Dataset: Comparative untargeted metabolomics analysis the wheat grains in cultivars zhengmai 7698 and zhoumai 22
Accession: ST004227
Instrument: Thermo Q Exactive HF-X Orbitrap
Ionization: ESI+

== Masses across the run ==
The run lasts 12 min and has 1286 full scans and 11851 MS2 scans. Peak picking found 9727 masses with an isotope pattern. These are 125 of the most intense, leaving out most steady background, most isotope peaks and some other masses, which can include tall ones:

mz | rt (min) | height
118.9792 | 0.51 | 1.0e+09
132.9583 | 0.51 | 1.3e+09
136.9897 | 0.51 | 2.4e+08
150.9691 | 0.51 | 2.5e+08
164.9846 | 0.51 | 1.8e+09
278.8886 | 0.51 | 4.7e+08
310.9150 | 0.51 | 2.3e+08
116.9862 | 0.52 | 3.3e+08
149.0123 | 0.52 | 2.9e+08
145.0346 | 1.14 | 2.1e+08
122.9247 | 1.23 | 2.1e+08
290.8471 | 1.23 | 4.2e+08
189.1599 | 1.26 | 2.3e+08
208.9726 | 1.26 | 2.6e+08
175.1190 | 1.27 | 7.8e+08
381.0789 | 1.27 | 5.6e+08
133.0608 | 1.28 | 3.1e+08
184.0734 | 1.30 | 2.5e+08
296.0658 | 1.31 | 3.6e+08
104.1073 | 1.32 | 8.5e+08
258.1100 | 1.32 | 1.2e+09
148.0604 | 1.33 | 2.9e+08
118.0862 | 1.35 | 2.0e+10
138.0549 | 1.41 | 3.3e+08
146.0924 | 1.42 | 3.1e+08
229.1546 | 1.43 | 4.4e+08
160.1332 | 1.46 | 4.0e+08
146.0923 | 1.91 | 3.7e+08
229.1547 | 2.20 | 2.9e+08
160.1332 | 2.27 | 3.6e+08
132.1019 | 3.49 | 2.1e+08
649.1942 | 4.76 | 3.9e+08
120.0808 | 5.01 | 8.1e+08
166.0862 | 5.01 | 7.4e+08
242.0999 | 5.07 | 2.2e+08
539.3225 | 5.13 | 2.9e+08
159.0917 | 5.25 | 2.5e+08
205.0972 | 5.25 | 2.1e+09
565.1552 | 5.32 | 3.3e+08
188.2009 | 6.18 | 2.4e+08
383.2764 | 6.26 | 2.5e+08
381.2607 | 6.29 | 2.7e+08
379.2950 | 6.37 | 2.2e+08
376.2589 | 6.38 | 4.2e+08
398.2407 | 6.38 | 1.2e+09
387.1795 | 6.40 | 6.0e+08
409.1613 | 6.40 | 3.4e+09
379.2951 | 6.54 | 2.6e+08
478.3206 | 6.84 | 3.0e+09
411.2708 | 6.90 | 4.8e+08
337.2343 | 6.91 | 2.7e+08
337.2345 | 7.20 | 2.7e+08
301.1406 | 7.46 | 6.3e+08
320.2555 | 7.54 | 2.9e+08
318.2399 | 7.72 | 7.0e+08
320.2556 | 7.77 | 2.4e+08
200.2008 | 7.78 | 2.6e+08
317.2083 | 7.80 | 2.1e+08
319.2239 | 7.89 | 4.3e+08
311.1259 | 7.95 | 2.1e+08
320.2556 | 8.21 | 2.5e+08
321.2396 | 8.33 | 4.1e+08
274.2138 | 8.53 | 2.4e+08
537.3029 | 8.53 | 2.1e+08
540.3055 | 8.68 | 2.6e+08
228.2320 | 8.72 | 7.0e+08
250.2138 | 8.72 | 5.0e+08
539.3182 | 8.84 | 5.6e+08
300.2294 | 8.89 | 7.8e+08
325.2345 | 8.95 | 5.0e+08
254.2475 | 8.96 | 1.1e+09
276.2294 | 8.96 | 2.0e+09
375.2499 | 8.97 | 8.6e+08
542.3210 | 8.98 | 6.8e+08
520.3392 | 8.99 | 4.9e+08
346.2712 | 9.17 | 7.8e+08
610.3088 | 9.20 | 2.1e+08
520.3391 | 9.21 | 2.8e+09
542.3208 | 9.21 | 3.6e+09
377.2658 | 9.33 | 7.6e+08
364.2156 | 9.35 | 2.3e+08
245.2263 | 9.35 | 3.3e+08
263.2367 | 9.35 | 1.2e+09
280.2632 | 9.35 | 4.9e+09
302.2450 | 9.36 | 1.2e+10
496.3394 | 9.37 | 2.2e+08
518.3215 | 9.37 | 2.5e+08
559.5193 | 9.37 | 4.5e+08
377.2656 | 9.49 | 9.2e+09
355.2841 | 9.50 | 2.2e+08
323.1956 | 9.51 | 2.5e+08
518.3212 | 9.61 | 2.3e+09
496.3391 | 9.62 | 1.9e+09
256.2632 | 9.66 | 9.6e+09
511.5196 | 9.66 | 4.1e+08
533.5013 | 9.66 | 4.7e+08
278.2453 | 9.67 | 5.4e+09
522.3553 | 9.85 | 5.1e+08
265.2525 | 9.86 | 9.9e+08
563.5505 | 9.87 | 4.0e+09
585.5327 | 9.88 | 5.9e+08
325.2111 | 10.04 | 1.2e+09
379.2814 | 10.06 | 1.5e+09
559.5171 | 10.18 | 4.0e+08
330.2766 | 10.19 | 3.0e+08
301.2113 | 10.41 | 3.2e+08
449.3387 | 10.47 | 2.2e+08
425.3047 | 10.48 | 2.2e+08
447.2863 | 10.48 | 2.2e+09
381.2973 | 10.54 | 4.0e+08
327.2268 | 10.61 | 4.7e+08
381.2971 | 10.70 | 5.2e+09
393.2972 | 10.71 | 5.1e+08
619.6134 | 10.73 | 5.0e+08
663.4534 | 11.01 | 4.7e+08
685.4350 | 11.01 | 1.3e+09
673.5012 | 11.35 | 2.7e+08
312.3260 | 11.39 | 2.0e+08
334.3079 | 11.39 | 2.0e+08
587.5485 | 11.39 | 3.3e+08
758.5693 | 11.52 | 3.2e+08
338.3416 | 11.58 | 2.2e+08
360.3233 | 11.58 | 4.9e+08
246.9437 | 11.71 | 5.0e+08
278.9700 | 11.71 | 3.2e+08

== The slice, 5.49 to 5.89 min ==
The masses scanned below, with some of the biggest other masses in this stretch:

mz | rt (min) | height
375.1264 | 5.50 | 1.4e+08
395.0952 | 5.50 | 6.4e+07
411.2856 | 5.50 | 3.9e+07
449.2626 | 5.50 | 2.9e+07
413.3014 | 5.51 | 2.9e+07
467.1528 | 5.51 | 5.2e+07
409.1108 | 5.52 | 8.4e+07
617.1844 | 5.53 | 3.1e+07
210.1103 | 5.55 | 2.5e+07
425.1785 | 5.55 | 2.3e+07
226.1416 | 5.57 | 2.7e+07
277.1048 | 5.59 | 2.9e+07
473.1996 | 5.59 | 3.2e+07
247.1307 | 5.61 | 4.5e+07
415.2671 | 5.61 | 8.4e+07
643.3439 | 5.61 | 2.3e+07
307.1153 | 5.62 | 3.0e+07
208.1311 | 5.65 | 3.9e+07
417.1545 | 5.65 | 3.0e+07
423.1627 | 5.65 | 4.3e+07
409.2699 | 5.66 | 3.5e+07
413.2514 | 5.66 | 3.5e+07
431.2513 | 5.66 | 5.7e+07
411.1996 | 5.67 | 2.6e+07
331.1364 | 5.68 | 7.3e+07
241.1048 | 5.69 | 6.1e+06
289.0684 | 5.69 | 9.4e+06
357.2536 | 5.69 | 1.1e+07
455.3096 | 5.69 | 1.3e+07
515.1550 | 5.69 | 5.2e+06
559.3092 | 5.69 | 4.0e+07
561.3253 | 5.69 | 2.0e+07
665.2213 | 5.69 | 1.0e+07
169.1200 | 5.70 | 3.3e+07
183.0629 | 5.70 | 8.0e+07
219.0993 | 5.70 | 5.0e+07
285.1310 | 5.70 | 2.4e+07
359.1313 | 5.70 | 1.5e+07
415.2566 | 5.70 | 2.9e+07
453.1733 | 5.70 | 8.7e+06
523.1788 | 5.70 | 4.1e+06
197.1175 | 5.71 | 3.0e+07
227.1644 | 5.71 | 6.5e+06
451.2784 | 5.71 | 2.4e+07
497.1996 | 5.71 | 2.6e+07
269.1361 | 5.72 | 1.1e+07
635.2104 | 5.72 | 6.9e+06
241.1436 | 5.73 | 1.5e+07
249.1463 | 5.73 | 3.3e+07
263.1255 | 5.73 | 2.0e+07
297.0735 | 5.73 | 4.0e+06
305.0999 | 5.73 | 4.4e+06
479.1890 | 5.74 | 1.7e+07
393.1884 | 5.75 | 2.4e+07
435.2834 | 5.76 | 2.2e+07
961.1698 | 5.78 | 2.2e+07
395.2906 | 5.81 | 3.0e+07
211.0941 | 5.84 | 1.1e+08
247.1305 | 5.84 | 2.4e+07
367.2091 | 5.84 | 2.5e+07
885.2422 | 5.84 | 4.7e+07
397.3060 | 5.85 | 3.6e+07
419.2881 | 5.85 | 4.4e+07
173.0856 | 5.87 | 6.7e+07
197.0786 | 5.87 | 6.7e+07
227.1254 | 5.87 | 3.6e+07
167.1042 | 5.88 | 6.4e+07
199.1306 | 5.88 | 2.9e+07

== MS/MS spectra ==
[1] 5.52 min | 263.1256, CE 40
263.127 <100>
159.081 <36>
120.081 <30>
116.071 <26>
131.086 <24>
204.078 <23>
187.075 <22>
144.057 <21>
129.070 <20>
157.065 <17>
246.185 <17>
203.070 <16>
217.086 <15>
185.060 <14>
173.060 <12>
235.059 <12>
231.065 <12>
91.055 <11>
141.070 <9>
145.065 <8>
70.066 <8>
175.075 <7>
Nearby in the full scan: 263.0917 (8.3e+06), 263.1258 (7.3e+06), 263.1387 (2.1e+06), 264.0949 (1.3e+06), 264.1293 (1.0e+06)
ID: Fragments with one fitting formula: 120.081 C8H10N+, 116.071 C5H10NO2+, 91.055 C7H7+, 70.066 C4H8N+. Commonly read as 120.081 (phenylalanine immonium), 91.055 (benzyl or tropylium), 70.066 (proline immonium), though other structures fit. The spectrum may be mixed.

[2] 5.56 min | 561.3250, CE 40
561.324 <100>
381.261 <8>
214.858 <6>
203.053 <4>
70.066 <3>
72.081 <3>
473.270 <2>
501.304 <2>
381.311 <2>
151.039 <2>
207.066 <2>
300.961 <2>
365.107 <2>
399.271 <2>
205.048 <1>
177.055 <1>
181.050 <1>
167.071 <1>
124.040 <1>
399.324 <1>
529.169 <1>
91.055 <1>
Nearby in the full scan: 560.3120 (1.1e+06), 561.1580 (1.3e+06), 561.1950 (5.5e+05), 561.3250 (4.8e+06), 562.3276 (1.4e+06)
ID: Mass differences fit C6H12O6 to 381.261. Fragments with one fitting formula: 124.040 C6H6NO2+, 91.055 C7H7+, 72.081 C4H10N+, 70.066 C4H8N+. Commonly read as 70.066 (proline immonium), though other structures fit.

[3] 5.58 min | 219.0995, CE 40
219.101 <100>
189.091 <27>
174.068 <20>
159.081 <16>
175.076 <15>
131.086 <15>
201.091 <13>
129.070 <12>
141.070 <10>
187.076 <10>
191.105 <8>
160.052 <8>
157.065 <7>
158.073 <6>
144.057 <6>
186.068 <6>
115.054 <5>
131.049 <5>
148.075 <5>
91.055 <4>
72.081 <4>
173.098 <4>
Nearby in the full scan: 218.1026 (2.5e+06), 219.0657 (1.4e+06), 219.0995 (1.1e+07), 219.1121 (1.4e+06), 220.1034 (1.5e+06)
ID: Mass differences fit CO to 191.105. Fragments with one fitting formula: 141.070 C11H9+, 91.055 C7H7+, 72.081 C4H10N+. Commonly read as 91.055 (benzyl or tropylium), though other structures fit.

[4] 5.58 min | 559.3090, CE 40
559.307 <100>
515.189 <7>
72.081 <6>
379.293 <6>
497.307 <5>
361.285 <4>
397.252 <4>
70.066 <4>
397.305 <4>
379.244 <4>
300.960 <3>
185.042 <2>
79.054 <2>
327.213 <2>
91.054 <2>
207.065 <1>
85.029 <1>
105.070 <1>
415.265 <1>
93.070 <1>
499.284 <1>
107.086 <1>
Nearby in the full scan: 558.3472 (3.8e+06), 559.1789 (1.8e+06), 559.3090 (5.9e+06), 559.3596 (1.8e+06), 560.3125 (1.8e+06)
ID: Fragments with one fitting formula: 107.086 C8H11+, 105.070 C8H9+, 93.070 C7H9+, 91.054 C7H7+, 85.029 C4H5O2+, 79.054 C6H7+, 72.081 C4H10N+, 70.066 C4H8N+. Commonly read as 91.054 (benzyl or tropylium), 70.066 (proline immonium), though other structures fit.

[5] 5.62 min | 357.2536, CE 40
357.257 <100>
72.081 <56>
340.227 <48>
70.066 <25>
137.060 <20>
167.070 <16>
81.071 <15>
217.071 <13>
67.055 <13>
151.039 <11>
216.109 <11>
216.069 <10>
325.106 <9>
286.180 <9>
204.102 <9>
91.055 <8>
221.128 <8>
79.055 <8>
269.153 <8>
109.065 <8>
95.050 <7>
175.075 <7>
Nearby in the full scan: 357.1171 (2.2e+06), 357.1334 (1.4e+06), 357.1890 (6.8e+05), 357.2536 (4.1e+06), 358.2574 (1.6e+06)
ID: Tentative composition C22H33N2O2+. Confidence 0.59. The spectrum may be mixed.
Peaks: 357.257 precursor; 340.227 C22H30NO2+ (loss of NH3); 286.180 C18H24NO2+ (loss of C4H9N); 221.128 C12H17N2O2+ (loss of C10H16); 204.102 C12H14NO2+ (loss of C10H19N); 175.075 C11H11O2+ (loss of C11H22N2); 137.060 C8H9O2+; 109.065 C7H9O+; 95.050 C6H7O+; 91.055 C7H7+; 81.071 C6H9+; 79.055 C6H7+; 72.081 C4H10N+; 70.066 C4H8N+; 67.055 C5H7+

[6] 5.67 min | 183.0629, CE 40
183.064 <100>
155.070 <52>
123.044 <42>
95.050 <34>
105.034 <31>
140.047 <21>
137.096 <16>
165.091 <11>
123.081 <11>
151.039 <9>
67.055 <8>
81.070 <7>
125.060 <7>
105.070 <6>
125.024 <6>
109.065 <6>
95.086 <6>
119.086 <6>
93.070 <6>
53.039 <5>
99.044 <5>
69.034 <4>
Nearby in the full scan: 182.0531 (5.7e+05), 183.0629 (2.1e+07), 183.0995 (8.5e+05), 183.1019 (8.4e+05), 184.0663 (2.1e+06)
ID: Fragments with one fitting formula: 125.024 C6H5O3+, 99.044 C5H7O2+, 81.070 C6H9+, 69.034 C4H5O+, 67.055 C5H7+, 53.039 C4H5+.

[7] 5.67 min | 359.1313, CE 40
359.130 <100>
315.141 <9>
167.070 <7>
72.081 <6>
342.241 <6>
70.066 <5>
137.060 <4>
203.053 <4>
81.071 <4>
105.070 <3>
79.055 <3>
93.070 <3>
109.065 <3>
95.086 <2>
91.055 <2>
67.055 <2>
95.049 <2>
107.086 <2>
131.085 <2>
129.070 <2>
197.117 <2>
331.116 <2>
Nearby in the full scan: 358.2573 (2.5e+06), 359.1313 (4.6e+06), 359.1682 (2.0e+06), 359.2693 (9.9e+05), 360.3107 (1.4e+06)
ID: Fragments with one fitting formula: 131.085 C10H11+, 129.070 C10H9+, 107.086 C8H11+, 105.070 C8H9+, 95.086 C7H11+, 95.049 C6H7O+, 93.070 C7H9+, 91.055 C7H7+, 81.071 C6H9+, 79.055 C6H7+, 72.081 C4H10N+, 70.066 C4H8N+, 67.055 C5H7+. Commonly read as 91.055 (benzyl or tropylium), 70.066 (proline immonium), though other structures fit. The spectrum may be mixed.

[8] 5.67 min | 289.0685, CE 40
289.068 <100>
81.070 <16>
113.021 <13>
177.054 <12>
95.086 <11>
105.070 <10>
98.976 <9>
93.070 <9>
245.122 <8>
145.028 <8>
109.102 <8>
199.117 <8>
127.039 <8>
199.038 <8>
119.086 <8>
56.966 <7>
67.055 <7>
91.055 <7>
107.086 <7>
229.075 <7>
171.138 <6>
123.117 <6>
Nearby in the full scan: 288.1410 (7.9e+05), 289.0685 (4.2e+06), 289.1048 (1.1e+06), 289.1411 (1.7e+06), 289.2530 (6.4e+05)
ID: Ion C13H14NaO6+, likely [M+Na]+ of C13H14O6; structure open. Confidence 0.79. The spectrum may be mixed.
Peaks: 289.068 precursor; 199.038 C10H8NaO3+ (loss of C3H6O3); 177.054 C10H9O3+ (loss of C3H5NaO3); 145.028 C9H5O2+ (loss of C4H9NaO4); 127.039 C6H7O3+ (loss of C7H7NaO3); 119.086 C9H11+ (loss of C4H3NaO6); 113.021 C3H6NaO3+ (loss of C10H8O3); 107.086 C8H11+ (loss of C5H3NaO6); 105.070 C8H9+ (loss of C5H5NaO6); 95.086 C7H11+ (loss of C6H3NaO6); 93.070 C7H9+ (loss of C6H5NaO6); 91.055 C7H7+ (loss of C6H7NaO6); 81.070 C6H9+; 67.055 C5H7+

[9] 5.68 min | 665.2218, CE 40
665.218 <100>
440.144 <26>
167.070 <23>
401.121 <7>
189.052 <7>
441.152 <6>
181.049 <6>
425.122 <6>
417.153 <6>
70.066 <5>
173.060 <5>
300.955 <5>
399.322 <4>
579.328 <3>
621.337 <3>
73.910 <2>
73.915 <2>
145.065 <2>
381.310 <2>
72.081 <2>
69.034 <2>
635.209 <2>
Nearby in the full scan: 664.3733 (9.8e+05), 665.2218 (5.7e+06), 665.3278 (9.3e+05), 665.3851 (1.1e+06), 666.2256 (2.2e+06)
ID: Fragments with one fitting formula: 72.081 C4H10N+, 70.066 C4H8N+, 69.034 C4H5O+. Commonly read as 70.066 (proline immonium), though other structures fit.

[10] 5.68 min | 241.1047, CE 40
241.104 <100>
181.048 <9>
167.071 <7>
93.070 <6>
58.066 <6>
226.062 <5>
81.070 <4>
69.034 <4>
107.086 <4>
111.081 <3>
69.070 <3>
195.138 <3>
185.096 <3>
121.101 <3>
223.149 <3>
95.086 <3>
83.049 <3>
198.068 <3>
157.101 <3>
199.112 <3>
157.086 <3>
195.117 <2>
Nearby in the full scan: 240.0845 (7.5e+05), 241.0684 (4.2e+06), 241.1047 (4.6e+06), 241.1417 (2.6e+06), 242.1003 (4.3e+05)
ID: Tentative composition C10H18NaO5+. This spectrum alone may not be enough to confirm it. Confidence 0.66. The spectrum may be mixed.
Peaks: 241.104 precursor; 181.048 C7H10NaO4+ (loss of C3H8O); 167.071 C9H11O3+; 157.086 C8H13O3+ (loss of C2H5NaO2); 121.101 C9H13+; 111.081 C7H11O+ (loss of C3H7NaO4); 107.086 C8H11+; 95.086 C7H11+ (loss of C3H7NaO5); 93.070 C7H9+; 83.049 C5H7O+ (loss of C5H11NaO4); 81.070 C6H9+ (loss of C4H9NaO5); 69.070 C5H9+ (loss of C5H9NaO5); 69.034 C4H5O+ (loss of C6H13NaO4)

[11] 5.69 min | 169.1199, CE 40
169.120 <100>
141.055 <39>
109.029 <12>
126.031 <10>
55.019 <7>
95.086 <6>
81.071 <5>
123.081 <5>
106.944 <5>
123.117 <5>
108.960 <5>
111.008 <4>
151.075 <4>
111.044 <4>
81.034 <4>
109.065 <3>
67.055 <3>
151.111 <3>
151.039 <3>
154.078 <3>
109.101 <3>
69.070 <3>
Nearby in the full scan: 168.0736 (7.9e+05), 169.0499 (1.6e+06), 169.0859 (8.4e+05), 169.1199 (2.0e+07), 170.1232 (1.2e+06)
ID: Fragments with one fitting formula: 123.081 C8H11O+, 109.065 C7H9O+, 95.086 C7H11+.

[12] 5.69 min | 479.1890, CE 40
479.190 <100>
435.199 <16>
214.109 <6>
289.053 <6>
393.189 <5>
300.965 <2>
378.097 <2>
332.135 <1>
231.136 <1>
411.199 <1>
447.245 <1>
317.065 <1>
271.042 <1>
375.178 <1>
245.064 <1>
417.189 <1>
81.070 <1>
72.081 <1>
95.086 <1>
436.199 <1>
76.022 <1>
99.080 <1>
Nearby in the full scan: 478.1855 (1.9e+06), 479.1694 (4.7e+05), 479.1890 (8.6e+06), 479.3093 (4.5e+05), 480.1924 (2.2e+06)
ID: Ion C22H32NaO10+, likely [M+Na]+ of C22H32O10; structure open. Confidence 0.79.
Peaks: 479.190 precursor; 435.199 C21H32NaO8+ (loss of CO2); 417.189 C21H30NaO7+ (loss of CH2O3); 393.189 C19H30NaO7+ (loss of C3H2O3); 375.178 C19H28NaO6+ (loss of C3H4O4); 317.065 C14H14NaO7+ (loss of C8H18O3); 289.053 C9H14NaO9+ (loss of C13H18O); 271.042 C9H12NaO8+; 245.064 C8H14NaO7+; 231.136 C13H20NaO2+; 95.086 C7H11+; 81.070 C6H9+
Possible structures for C22H32O10 [M+Na]+ (probability): CC1=CC(=O)CC(C)(C)C1C=CC(C)OC1OC(COC(=O)CC(=O)O)C(O)C(O)C1O (in silico) (0.13); not listed (0.87)

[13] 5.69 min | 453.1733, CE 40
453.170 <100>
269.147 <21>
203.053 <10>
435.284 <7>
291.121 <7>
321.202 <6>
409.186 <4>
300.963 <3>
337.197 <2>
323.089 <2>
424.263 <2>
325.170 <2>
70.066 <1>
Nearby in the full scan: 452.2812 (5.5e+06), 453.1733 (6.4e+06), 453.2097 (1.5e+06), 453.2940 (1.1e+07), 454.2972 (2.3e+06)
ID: Tentative composition C20H30NaO10+. This scan alone may not settle the call. The spectrum may be mixed.

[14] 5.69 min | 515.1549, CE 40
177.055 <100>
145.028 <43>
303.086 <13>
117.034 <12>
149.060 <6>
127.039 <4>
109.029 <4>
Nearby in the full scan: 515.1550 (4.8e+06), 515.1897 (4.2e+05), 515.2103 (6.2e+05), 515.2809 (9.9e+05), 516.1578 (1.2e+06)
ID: Ion C26H27O11+, likely [M+H]+ of C26H26O11; structure open. Confidence 0.70.
Peaks: 303.086 C16H15O6+; 177.055 C10H9O3+; 149.060 C9H9O2+; 145.028 C9H5O2+; 127.039 C6H7O3+; 117.034 C8H5O+
Possible structures for C26H28O12 [M+H-H2O]+ (probability): COc1cc(C=CC(=O)OC2C(O)C(O)C(O)C(OC(=O)C=Cc3ccc(O)c(OC)c3)C2O)ccc1O (0.09); COc1cc(C=CC(=O)OC2C(O)C(O)C(OC(=O)C=Cc3ccc(O)c(OC)c3)C(O)C2O)ccc1O (0.06); not listed (0.85)

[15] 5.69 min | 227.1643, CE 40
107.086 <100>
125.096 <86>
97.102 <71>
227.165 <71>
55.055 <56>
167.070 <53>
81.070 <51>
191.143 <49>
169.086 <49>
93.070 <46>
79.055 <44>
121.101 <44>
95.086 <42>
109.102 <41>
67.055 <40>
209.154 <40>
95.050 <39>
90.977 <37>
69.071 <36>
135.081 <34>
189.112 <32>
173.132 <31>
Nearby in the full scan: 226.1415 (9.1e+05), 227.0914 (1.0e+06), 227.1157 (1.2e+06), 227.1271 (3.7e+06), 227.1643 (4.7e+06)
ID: Ion C13H23O3+, likely [M+H]+ of C13H22O3; structure open. Confidence 0.72. The spectrum may be mixed.
Peaks: 227.165 precursor; 209.154 C13H21O2+ (loss of H2O); 191.143 C13H19O+ (loss of 2 H2O); 173.132 C13H17+ (loss of 3 H2O); 169.086 C9H13O3+ (loss of C4H10); 125.096 C8H13O+ (loss of C5H10O2); 121.101 C9H13+ (loss of C4H10O3); 109.102 C8H13+ (loss of C5H10O3); 107.086 C8H11+ (loss of C5H12O3); 97.102 C7H13+ (loss of C6H10O3); 95.086 C7H11+ (loss of C6H12O3); 95.050 C6H7O+ (loss of C7H16O2); 93.070 C7H9+ (loss of C6H14O3); 81.070 C6H9+ (loss of C7H14O3); 79.055 C6H7+ (loss of C7H16O3); 69.071 C5H9+ (loss of C8H14O3); 67.055 C5H7+ (loss of C8H16O3); 55.055 C4H7+ (loss of C9H16O3)

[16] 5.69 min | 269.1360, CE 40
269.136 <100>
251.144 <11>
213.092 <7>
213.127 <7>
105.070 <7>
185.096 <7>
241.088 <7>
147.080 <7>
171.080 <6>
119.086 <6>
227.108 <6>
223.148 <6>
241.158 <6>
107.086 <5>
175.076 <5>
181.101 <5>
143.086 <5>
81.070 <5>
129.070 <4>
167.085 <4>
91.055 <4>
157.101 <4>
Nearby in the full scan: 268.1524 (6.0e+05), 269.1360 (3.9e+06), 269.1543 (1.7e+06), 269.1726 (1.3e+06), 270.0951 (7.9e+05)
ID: Fragments with one fitting formula: 157.101 C12H13+, 143.086 C11H11+, 129.070 C10H9+, 119.086 C9H11+, 107.086 C8H11+, 105.070 C8H9+, 91.055 C7H7+, 81.070 C6H9+. Commonly read as 91.055 (benzyl or tropylium), though other structures fit. The spectrum may be mixed.

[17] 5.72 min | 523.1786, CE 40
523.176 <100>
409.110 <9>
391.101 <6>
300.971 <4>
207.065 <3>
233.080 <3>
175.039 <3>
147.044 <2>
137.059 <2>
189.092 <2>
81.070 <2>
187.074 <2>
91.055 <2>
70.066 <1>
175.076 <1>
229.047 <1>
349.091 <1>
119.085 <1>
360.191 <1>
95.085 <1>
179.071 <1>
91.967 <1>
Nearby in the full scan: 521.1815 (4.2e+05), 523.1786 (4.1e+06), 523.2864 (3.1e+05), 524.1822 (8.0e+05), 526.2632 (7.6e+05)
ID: Fragments with one fitting formula: 95.085 C7H11+, 91.055 C7H7+, 81.070 C6H9+, 70.066 C4H8N+. Commonly read as 91.055 (benzyl or tropylium), 70.066 (proline immonium), though other structures fit.

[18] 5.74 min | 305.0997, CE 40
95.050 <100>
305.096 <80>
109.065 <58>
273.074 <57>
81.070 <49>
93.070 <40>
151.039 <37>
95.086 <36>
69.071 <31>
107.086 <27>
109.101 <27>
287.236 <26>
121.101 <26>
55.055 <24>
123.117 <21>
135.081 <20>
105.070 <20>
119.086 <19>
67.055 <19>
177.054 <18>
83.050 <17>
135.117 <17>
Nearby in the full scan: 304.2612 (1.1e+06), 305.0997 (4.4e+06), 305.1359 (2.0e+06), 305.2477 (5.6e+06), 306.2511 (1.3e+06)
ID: Mass differences fit CH4O to 273.074. Fragments with one fitting formula: 135.117 C10H15+, 135.081 C9H11O+, 123.117 C9H15+, 121.101 C9H13+, 119.086 C9H11+, 109.101 C8H13+, 109.065 C7H9O+, 107.086 C8H11+, 105.070 C8H9+, 95.086 C7H11+, 95.050 C6H7O+, 93.070 C7H9+, 83.050 C5H7O+, 81.070 C6H9+, 69.071 C5H9+, 67.055 C5H7+, 55.055 C4H7+. The spectrum may be mixed.

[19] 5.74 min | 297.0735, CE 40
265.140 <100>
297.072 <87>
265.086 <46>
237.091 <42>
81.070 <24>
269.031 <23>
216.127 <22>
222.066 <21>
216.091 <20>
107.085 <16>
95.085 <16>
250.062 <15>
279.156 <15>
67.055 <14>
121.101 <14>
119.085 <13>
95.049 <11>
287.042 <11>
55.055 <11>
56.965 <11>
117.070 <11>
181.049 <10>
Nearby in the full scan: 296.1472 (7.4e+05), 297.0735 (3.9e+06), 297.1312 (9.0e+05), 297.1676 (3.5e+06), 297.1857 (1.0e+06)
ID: Tentative composition C15H14NaO5+. The spectrum may be mixed.

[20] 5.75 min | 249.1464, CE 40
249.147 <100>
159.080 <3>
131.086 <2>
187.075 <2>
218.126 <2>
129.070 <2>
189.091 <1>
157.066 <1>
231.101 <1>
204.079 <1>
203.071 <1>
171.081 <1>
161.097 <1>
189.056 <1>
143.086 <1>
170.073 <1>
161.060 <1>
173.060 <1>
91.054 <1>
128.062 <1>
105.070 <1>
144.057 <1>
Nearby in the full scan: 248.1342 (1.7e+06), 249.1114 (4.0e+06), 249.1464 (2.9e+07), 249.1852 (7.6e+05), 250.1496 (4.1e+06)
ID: Appears at about the same time as scan 15, and together they fit one molecule, C13H22O3, as [M+H]+ there and [M+Na]+ here. So this ion is probably C13H22NaO3+.

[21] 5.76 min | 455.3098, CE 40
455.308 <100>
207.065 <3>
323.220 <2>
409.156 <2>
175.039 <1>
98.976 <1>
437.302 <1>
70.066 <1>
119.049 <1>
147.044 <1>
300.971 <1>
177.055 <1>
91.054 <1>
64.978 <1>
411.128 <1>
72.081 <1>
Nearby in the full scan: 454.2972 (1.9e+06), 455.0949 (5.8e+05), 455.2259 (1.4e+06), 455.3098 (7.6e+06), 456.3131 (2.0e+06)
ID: Mass differences fit H2O to 437.302. Fragments with one fitting formula: 91.054 C7H7+, 72.081 C4H10N+, 70.066 C4H8N+. Commonly read as 91.054 (benzyl or tropylium), 70.066 (proline immonium), though other structures fit.

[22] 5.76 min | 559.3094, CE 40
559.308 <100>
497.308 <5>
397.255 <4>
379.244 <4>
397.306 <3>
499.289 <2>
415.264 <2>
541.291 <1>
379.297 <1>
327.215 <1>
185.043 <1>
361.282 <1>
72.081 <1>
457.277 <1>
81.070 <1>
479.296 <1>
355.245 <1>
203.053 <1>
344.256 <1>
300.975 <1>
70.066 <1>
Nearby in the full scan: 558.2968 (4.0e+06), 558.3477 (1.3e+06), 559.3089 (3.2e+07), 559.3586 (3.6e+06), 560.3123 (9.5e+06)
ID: Tentative composition C26H48NaO11+. Another ion of the same compound would help confirm this.

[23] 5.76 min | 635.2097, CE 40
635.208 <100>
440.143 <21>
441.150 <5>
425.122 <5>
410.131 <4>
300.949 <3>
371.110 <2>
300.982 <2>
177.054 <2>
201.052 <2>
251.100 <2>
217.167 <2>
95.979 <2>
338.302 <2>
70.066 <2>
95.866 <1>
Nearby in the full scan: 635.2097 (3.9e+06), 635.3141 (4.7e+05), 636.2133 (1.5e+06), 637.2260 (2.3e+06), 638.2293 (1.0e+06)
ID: Tentative composition C32H36NaO12+. This scan alone may not settle the call.

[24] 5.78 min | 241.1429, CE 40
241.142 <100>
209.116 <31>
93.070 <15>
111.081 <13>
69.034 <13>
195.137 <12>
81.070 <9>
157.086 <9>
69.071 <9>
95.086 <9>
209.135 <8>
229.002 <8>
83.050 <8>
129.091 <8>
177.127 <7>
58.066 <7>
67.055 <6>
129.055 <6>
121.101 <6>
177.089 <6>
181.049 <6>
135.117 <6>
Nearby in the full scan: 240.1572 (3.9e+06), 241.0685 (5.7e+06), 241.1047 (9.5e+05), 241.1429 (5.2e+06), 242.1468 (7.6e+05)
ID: Mass differences fit CH2O2 to 195.137. Fragments with one fitting formula: 157.086 C8H13O3+, 135.117 C10H15+, 129.055 C6H9O3+, 121.101 C9H13+, 111.081 C7H11O+, 95.086 C7H11+, 93.070 C7H9+, 83.050 C5H7O+, 81.070 C6H9+, 69.071 C5H9+, 69.034 C4H5O+, 67.055 C5H7+, 58.066 C3H8N+. The spectrum may be mixed.

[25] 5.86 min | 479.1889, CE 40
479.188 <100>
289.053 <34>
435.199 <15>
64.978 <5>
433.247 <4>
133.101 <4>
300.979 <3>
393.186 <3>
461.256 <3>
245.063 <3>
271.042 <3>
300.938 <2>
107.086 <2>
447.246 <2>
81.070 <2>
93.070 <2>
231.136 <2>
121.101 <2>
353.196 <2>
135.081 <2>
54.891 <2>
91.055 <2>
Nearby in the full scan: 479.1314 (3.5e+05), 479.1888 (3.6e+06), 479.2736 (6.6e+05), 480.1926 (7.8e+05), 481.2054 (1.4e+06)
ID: Tentative composition C22H32NaO10+. This scan alone may not settle the call. Confidence 0.83.
Peaks: 479.188 precursor; 435.199 C21H32NaO8+ (loss of CO2); 353.196 C19H29O6+ (loss of C3H3NaO4); 289.053 C9H14NaO9+ (loss of C13H18O); 271.042 C9H12NaO8+; 231.136 C13H20NaO2+; 135.081 C9H11O+; 133.101 C10H13+; 121.101 C9H13+; 107.086 C8H11+; 93.070 C7H9+; 91.055 C7H7+; 81.070 C6H9+

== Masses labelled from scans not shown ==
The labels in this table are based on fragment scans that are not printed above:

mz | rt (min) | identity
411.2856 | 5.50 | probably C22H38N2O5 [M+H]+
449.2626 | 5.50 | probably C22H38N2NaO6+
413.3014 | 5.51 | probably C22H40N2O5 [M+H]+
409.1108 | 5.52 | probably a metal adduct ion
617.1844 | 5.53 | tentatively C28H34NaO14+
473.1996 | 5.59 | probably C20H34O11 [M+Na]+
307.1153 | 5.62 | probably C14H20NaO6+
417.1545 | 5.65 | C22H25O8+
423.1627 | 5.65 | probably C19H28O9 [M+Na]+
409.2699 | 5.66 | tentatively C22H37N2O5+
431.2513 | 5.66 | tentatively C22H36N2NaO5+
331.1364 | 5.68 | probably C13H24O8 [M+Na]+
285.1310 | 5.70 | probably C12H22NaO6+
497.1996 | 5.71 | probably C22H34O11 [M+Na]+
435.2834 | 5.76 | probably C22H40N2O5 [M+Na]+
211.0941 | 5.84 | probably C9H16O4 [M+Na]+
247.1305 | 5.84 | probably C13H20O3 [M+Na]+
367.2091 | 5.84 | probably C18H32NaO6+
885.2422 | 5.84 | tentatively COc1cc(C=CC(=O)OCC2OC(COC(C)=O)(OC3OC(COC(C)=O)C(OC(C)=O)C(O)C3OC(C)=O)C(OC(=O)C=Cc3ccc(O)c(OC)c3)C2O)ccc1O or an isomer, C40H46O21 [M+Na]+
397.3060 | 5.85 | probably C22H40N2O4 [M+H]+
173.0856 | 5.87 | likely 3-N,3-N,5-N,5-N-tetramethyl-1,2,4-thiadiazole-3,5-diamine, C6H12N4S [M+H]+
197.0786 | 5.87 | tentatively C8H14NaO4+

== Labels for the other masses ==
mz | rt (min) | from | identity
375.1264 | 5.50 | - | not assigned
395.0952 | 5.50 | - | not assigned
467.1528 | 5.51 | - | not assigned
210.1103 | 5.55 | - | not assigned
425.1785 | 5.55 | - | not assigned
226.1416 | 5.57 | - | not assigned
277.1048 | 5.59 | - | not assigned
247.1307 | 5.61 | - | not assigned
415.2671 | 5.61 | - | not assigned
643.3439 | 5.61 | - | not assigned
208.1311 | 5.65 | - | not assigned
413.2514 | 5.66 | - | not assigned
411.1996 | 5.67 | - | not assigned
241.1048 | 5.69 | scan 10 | tentatively C10H18NaO5+ (the spectrum may be mixed)
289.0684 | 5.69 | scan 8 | probably C13H14O6 [M+Na]+ (the spectrum may be mixed)
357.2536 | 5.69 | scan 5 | tentatively C22H33N2O2+ (the spectrum may be mixed)
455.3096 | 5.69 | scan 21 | not assigned
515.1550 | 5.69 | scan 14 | probably C26H26O11 [M+H]+
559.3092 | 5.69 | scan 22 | tentatively C26H48NaO11+
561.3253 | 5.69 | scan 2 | not assigned
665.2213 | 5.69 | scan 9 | not assigned
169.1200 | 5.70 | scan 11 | not assigned
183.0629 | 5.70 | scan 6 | not assigned
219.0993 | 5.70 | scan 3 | not assigned
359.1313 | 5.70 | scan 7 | not assigned
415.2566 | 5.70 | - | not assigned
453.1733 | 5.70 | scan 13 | tentatively C20H30NaO10+ (the spectrum may be mixed)
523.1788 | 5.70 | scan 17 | not assigned
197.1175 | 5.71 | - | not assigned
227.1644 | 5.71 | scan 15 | probably C13H22O3 [M+H]+ (the spectrum may be mixed)
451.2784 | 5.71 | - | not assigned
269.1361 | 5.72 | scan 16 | not assigned
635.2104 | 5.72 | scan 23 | tentatively C32H36NaO12+
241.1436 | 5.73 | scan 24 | not assigned
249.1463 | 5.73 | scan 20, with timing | probably [M+Na]+ of the molecule that gives 227.1644 (C13H22O3)
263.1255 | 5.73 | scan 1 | not assigned
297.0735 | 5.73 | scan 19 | tentatively C15H14NaO5+ (the spectrum may be mixed)
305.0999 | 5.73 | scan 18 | not assigned
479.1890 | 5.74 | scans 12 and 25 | probably C22H32O10 [M+Na]+
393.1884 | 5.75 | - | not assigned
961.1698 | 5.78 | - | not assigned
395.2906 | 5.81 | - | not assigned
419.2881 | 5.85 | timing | probably [M+Na]+ of the molecule that gives 397.3060 (C22H40N2O4)
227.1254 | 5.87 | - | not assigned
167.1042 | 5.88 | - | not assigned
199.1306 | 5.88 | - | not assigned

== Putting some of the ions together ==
- At 5.71 min, 2 masses probably come from one molecule, C13H22O3: 227.1644 [M+H]+ and 249.1463 [M+Na]+.
- At 5.85 min, 2 masses probably come from one molecule, C22H40N2O4: 397.3060 [M+H]+ and 419.2881 [M+Na]+.